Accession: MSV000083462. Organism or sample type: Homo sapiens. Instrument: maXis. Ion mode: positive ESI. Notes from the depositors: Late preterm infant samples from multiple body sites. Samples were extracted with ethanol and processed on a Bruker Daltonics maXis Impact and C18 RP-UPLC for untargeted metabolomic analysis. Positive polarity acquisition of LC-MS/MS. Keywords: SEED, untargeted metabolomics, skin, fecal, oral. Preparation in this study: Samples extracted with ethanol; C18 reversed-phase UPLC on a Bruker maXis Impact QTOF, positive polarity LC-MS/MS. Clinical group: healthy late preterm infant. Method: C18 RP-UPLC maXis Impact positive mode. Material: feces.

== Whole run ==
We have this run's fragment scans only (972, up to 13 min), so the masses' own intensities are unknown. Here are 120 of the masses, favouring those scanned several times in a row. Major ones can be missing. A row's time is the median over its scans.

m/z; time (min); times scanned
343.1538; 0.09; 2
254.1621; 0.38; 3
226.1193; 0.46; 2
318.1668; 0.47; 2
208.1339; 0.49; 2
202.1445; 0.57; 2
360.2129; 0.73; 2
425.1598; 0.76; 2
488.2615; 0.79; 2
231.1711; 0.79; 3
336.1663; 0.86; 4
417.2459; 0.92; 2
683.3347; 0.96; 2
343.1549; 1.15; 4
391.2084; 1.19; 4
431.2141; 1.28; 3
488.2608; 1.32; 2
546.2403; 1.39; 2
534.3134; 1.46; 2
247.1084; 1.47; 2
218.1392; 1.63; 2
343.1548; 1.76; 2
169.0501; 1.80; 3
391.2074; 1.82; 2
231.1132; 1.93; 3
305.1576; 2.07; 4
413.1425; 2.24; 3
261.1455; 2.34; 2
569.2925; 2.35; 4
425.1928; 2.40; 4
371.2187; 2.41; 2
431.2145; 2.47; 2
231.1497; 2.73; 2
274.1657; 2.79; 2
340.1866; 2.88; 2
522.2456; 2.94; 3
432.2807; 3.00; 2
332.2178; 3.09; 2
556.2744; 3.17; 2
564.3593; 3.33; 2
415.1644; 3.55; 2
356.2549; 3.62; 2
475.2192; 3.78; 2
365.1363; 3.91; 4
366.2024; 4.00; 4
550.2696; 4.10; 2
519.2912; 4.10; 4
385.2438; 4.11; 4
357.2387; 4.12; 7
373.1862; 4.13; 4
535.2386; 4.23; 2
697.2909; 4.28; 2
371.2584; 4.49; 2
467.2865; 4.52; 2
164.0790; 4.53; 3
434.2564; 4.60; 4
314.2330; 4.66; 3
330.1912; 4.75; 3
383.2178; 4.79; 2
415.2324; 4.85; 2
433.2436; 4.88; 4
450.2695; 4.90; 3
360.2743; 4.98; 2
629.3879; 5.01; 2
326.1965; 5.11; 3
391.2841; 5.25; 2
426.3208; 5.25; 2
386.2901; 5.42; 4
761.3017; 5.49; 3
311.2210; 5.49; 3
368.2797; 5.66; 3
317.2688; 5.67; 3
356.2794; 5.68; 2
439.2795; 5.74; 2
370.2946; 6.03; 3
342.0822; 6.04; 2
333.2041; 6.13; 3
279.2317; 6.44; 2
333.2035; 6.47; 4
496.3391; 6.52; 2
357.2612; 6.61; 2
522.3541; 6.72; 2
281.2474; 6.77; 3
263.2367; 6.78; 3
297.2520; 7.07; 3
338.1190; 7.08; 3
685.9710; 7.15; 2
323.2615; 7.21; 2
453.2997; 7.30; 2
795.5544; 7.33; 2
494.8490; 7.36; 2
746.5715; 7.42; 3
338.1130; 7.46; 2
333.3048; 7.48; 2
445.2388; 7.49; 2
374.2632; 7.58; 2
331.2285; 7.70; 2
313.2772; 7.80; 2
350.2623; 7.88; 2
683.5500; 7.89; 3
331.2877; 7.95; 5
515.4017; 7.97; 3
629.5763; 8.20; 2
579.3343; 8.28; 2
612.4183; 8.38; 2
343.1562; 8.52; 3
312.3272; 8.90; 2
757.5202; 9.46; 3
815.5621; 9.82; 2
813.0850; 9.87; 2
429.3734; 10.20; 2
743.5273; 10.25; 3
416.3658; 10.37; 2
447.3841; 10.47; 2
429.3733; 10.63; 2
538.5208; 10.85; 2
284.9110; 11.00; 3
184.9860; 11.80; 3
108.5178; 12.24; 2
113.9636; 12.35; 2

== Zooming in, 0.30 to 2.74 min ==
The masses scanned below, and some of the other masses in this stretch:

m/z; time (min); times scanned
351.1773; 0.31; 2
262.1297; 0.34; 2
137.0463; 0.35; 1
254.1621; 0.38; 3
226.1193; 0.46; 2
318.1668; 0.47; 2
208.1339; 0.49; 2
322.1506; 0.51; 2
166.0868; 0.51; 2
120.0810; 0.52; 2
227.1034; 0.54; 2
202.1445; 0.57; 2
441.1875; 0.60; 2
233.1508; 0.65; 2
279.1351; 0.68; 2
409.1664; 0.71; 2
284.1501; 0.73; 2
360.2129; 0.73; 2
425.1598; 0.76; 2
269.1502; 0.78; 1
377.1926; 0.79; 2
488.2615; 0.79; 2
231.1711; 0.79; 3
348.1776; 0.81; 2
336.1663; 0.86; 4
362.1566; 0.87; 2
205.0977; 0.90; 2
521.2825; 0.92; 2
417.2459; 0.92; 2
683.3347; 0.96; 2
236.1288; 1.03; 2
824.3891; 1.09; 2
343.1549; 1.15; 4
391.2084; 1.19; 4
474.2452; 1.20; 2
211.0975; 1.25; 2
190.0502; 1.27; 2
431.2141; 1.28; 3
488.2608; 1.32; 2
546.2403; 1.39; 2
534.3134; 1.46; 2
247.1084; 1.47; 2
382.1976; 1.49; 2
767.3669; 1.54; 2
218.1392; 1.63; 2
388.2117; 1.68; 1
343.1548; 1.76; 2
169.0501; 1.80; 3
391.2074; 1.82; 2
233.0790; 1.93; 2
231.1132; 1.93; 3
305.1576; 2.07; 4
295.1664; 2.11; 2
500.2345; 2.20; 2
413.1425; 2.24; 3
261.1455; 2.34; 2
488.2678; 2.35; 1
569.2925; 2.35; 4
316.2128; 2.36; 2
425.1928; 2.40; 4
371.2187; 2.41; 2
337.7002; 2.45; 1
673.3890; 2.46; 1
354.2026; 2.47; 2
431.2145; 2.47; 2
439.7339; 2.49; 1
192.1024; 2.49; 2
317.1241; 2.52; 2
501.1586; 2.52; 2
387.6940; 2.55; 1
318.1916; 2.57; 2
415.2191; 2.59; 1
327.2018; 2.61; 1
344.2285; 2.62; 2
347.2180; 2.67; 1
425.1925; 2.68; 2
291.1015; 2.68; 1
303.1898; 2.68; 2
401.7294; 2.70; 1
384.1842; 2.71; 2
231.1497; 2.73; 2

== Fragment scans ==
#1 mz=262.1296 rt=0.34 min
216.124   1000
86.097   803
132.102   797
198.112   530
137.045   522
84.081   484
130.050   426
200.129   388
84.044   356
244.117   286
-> Neutral losses: H2O to 244.117, CH2O2 to 216.124, CH2O2 + H2O to 198.112, C6H8O6 to 86.097. C11H20NO6+; most likely C11H19NO6 as [M+H]+. No structure assigned. Class: Carboxylic acids and derivatives.

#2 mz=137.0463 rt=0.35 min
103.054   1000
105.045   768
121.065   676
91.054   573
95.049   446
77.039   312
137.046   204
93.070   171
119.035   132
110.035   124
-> Neutral losses: H2O to 119.035, HCN to 110.035. The ion is C5H5N4O+. Some main peaks are unassigned, so the spectrum may be mixed.

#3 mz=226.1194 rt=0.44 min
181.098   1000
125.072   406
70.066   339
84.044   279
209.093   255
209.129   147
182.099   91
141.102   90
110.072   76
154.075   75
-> Neutral losses: NH3 to 209.093, CH3NO to 181.098. C10H16N3O3+; most likely C10H15N3O3 as [M+H]+. No structure assigned. Class: Carboxylic acids and derivatives.
Possible structures (probability): NC(=O)CCC1NC(=O)C2CCCN2C1=O as [M+H]+ (in silico), p=0.17; NC(=O)C1CCC(=O)N2CCCC2C(=O)N1 as [M+H]+, p=0.06; 1,7-diazatricyclo[7.3.0.03,7]dodecane-2,6,8-trione, O=C1C2CCC(=O)N2C(=O)C2CCCN12 as [M+NH4]+, p=0.03; not listed, p=0.74

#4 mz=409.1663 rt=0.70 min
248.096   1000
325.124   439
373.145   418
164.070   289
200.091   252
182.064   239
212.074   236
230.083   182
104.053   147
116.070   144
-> Neutral losses: 2 H2O to 373.145. Ion formula probably C16H29N2O8S+.
Possible structures for C16H28N2O8S [M+H]+ (probability): CSCCC(NCC(=O)C(O)C(O)C(O)CO)C(=O)N1CCCC1C(=O)O (in silico), p=0.15; not listed, p=0.85

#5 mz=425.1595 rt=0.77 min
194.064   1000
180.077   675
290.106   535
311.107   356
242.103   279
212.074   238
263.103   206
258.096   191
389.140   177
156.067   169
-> Neutral losses: 2 H2O to 389.140. Formula candidates: C16H29N2O9S+, score 0.44. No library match.

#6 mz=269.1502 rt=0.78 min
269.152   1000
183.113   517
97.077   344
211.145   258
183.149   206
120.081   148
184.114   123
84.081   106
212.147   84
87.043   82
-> Neutral losses: C3H2O3 to 183.149. Low-mass fragments fit 120.081 C8H10N+, 97.077 C5H9N2+, 84.081 C5H10N+. Often a marker: 120.081 (phenylalanine immonium), 84.081 (lysine or pipecolate immonium); isomers are possible. Formula candidates: C13H21N2O4+, score 0.22. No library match.

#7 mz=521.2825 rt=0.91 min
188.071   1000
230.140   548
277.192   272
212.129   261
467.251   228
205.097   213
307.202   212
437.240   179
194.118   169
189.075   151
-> Neutral losses: 3 H2O to 467.251. C22H41N4O10+; most likely C22H40N4O10 as [M+H]+. No structure assigned. Class: Carboxylic acids and derivatives. A better scan would help confirm this.

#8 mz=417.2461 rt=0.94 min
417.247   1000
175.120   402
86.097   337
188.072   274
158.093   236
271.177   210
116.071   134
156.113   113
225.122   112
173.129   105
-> C17H33N6O6+; most likely C17H32N6O6 as [M+H]+. No structure assigned. Class: Polypeptides.

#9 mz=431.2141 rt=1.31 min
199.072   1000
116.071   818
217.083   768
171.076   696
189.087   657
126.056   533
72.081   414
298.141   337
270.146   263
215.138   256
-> C18H31N4O8+; most likely C18H30N4O8 as [M+H]+. No structure assigned.

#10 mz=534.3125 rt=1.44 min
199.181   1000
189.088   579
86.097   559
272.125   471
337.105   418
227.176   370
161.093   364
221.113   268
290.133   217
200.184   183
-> Low-mass fragments fit 86.097 C5H12N+. Often a marker: 86.097 (leucine or isoleucine immonium); isomers are possible. No formula scored well. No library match.

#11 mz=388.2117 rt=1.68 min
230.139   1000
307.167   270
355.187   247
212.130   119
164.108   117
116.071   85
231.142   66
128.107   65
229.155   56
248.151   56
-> Low-mass fragments fit 164.108 C10H14NO+, 116.071 C5H10NO2+. No formula scored well. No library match.

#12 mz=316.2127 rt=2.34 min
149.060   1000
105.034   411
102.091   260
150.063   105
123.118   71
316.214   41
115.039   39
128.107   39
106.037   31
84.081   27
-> C16H30NO5+; most likely C16H29NO5 as [M+H]+. No structure assigned. A better scan would help confirm this.
Possible structures for C16H29NO5 [M+H]+ (probability): COC(=O)CCC(=O)OCCN1C(C)(C)CC(O)CC1(C)C, p=0.09; CC1(C)CC(OC(=O)CCCC(=O)O)CC(C)(C)N1CCO (in silico), p=0.03; not listed, p=0.88

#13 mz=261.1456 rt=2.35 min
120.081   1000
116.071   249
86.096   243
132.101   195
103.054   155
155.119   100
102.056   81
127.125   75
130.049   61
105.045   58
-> C11H21N2O5+; most likely C11H20N2O5 as [M+H]+. No structure assigned. Class: Carboxylic acids and derivatives.

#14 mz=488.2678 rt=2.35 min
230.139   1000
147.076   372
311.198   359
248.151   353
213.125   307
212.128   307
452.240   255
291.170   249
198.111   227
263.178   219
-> Ion formula probably C21H38N5O8+. A better scan would help confirm this.

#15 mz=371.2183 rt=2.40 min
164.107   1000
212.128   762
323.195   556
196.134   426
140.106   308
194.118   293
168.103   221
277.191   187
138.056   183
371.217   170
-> Ion formula probably C18H31N2O6+.

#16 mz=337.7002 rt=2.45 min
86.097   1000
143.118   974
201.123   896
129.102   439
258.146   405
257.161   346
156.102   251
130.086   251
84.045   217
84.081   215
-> Low-mass fragments fit 86.097 C5H12N+, 84.081 C5H10N+, 84.045 C4H6NO+. Often a marker: 86.097 (leucine or isoleucine immonium), 84.081 (lysine or pipecolate immonium), 84.045 (glutamate or glutamine fragment); isomers are possible. No formula scored well. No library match.

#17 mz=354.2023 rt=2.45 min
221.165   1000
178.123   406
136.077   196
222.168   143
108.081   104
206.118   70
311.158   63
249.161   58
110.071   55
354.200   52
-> Ion formula probably C17H28N3O5+.

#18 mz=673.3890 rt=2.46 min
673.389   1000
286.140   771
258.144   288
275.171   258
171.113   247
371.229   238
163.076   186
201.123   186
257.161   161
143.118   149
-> [M+H]+ of C29H52N8O10; a weak lead is CCC(C)C(NC(=O)C(CC(=O)O)NC(=O)C(CC(C)C)NC(=O)CN)C(=O)NC(CCC(N)=O)C(=O)NC(CCCCN)C(=O)O or something close to it. Class: Carboxylic acids and derivatives.
Possible structures for C29H52N8O10 [M+H]+ (probability): CCC(C)C(NC(=O)C(CC(=O)O)NC(=O)C(CC(C)C)NC(=O)CN)C(=O)NC(CCC(N)=O)C(=O)NC(CCCCN)C(=O)O, p=0.35; not listed, p=0.65

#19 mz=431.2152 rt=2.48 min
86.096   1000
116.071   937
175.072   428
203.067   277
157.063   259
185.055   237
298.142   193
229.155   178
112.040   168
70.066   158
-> C18H31N4O8+; most likely C18H30N4O8 as [M+H]+. No structure assigned. Class: Polypeptides.
Possible structures for C18H30N4O8 [M+H]+ (probability): CC(C)CC(NC(=O)C(CO)NC(=O)C(N)CC(=O)O)C(=O)N1CCCC1C(=O)O (in silico), p=0.06; CCC(C)C(NC(=O)C(CO)NC(=O)C(N)CC(=O)O)C(=O)N1CCCC1C(=O)O (in silico), p=0.04; not listed, p=0.90

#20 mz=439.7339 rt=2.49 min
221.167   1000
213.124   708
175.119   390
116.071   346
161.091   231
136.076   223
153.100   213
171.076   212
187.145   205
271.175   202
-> Low-mass fragments fit 161.091 C6H13N2O3+, 116.071 C5H10NO2+. No formula scored well. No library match.

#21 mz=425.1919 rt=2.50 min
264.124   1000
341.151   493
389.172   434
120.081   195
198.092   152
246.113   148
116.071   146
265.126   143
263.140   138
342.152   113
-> C20H29N2O8+; most likely C20H28N2O8 as [M+H]+. No structure assigned. Class: Carboxylic acids and derivatives.
Possible structures for C20H28N2O8 [M+H]+ (probability): O=C(CNC(Cc1ccccc1)C(=O)N1CCCC1C(=O)O)C(O)C(O)C(O)CO (in silico), p=0.19; O=C(O)C1CCCN1C(=O)C(Cc1ccccc1)NCC1(O)OC(CO)C(O)C1O (in silico), p=0.04; not listed, p=0.77

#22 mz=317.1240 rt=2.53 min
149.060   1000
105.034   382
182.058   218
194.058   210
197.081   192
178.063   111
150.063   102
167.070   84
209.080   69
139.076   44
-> C14H21O8+; most likely C14H20O8 as [M+H]+. No structure assigned. A better scan would help confirm this.

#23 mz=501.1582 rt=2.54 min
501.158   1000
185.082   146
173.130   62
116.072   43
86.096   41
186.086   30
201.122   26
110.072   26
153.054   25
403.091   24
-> Low-mass fragments fit 116.072 C5H10NO2+, 86.096 C5H12N+. Often a marker: 86.096 (leucine or isoleucine immonium); isomers are possible. No formula scored well. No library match.

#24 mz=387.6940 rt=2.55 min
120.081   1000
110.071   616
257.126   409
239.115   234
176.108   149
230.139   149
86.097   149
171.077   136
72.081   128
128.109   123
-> Low-mass fragments fit 120.081 C8H10N+, 86.097 C5H12N+, 72.081 C4H10N+. Often a marker: 120.081 (phenylalanine immonium); isomers are possible. No formula scored well. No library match.

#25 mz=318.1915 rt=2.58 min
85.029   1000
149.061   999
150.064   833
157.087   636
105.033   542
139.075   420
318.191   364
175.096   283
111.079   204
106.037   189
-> Lipid: CAR 8:1;O2 (C15H27NO6, [M+H]+).

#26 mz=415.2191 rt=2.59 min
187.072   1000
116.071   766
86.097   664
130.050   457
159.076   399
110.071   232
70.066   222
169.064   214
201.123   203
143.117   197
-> Low-mass fragments fit 130.050 C5H8NO3+, 116.071 C5H10NO2+, 86.097 C5H12N+, 70.066 C4H8N+. Often a marker: 86.097 (leucine or isoleucine immonium), 70.066 (proline immonium); isomers are possible. No formula scored well. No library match.

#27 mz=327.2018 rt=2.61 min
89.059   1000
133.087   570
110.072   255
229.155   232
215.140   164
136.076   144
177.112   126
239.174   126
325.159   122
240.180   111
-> [M+H]+ of C14H30O8; best candidate, uncertain: heptaethylene glycol, OCCOCCOCCOCCOCCOCCOCCO.
Possible structures for C14H30O8 [M+H]+ (probability): heptaethylene glycol, OCCOCCOCCOCCOCCOCCOCCO, p=0.66; not listed, p=0.34

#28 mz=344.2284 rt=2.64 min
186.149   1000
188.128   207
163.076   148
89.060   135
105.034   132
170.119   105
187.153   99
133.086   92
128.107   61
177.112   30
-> Ion formula probably C14H34NO8+. Class: Organooxygen compounds.

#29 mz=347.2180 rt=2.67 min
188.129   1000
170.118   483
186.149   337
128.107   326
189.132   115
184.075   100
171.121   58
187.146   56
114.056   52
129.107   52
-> C16H31N2O6+; most likely C16H30N2O6 as [M+H]+. No structure assigned. Class: Carboxylic acids and derivatives.

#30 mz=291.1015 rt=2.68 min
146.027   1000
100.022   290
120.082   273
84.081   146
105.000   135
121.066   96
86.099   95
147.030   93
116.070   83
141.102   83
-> C11H19N2O5S+; most likely C11H18N2O5S as [M+H]+. No structure assigned. Class: Carboxylic acids and derivatives. A better scan would help confirm this.
Possible structures for C11H18N2O5S [M+H]+ (probability): CC(C)C(NC(=O)C1(C)NC(C(=O)O)CS1)C(=O)O (in silico), p=0.12; not listed, p=0.88

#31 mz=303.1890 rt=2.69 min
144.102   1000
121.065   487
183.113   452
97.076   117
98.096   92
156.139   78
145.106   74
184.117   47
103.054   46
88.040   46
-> C14H27N2O5+; most likely C14H26N2O5 as [M+H]+. No structure assigned. Class: Carboxylic acids and derivatives. A better scan would help confirm this.

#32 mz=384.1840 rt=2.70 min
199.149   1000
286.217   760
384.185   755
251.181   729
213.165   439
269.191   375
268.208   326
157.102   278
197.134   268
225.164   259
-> C19H30NO5S+; most likely C19H29NO5S as [M+H]+. No structure assigned. Class: Steroids and steroid derivatives.

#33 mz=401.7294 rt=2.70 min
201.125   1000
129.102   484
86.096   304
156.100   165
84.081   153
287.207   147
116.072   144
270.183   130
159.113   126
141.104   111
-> Low-mass fragments fit 141.104 C7H13N2O+, 116.072 C5H10NO2+, 86.096 C5H12N+, 84.081 C5H10N+. Often a marker: 86.096 (leucine or isoleucine immonium), 84.081 (lysine or pipecolate immonium); isomers are possible. No formula scored well. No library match.

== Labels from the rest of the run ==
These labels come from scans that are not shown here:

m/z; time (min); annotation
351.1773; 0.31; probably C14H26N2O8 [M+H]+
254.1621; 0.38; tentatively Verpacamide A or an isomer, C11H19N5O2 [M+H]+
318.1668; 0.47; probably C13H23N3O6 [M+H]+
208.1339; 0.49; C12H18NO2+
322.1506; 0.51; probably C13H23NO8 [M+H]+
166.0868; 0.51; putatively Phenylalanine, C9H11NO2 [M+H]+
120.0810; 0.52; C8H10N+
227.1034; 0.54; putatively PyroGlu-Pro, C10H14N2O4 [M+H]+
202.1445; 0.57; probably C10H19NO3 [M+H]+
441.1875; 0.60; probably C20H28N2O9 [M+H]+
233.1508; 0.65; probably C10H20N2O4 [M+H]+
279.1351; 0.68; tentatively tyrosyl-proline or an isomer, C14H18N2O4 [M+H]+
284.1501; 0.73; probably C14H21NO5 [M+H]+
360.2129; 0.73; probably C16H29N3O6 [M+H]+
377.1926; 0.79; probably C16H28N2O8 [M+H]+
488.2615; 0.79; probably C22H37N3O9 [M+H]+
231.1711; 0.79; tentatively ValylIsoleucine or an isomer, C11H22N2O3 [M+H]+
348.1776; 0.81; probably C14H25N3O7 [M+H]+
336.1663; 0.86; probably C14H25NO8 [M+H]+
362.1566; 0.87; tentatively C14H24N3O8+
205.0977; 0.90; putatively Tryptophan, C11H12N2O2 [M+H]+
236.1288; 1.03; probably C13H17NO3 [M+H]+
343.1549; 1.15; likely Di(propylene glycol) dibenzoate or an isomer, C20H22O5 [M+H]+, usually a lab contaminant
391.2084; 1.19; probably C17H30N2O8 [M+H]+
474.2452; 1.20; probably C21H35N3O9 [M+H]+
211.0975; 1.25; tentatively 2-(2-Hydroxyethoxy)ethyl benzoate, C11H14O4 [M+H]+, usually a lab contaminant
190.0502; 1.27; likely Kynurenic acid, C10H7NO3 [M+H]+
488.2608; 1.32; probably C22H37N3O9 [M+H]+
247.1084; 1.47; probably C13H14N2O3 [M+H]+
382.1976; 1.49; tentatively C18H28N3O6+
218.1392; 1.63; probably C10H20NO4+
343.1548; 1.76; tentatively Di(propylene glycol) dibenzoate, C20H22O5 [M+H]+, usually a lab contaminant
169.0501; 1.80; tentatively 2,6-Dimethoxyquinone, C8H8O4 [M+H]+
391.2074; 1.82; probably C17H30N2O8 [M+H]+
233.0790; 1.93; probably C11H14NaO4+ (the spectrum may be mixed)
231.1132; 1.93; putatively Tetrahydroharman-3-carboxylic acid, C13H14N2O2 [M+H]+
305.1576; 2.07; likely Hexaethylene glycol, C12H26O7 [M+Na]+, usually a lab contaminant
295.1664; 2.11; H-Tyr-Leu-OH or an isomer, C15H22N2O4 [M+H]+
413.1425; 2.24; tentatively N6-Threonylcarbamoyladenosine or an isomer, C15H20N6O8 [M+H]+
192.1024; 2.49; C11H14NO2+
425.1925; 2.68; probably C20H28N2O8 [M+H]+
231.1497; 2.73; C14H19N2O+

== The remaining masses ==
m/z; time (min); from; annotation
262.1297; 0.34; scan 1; probably C11H19NO6 [M+H]+
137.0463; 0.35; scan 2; probably C5H5N4O+ (the spectrum may be mixed)
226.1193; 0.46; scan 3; probably C10H15N3O3 [M+H]+
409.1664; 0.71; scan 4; tentatively C16H29N2O8S+
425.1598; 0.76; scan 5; unknown
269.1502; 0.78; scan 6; unknown
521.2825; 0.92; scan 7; probably C22H40N4O10 [M+H]+
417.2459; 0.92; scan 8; probably C17H32N6O6 [M+H]+
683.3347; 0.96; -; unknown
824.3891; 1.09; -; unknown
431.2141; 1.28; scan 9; probably C18H30N4O8 [M+H]+
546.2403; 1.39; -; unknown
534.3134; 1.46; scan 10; unknown
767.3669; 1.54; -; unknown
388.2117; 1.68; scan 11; unknown
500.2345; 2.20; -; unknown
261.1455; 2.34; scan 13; probably C11H20N2O5 [M+H]+
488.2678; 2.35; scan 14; tentatively C21H38N5O8+
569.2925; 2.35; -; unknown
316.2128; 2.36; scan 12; probably C16H29NO5 [M+H]+
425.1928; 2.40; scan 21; probably C20H28N2O8 [M+H]+
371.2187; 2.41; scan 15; tentatively C18H31N2O6+
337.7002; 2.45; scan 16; unknown
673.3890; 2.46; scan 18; tentatively CCC(C)C(NC(=O)C(CC(=O)O)NC(=O)C(CC(C)C)NC(=O)CN)C(=O)NC(CCC(N)=O)C(=O)NC(CCCCN)C(=O)O or an isomer, C29H52N8O10 [M+H]+
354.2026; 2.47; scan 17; tentatively C17H28N3O5+
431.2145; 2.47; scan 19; probably C18H30N4O8 [M+H]+
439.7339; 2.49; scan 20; unknown
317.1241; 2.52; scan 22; probably C14H20O8 [M+H]+
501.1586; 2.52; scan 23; unknown
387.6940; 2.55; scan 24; unknown
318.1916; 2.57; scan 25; CAR 8:1;O2, C15H27NO6 [M+H]+
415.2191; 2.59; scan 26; unknown
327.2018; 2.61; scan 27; tentatively heptaethylene glycol, C14H30O8 [M+H]+, usually a lab contaminant
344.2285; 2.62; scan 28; tentatively C14H34NO8+, in a PEG-type series, so probably a contaminant
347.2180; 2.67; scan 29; probably C16H30N2O6 [M+H]+
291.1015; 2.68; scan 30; probably C11H18N2O5S [M+H]+
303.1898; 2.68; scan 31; probably C14H26N2O5 [M+H]+
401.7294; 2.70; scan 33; unknown
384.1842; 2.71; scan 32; probably C19H29NO5S [M+H]+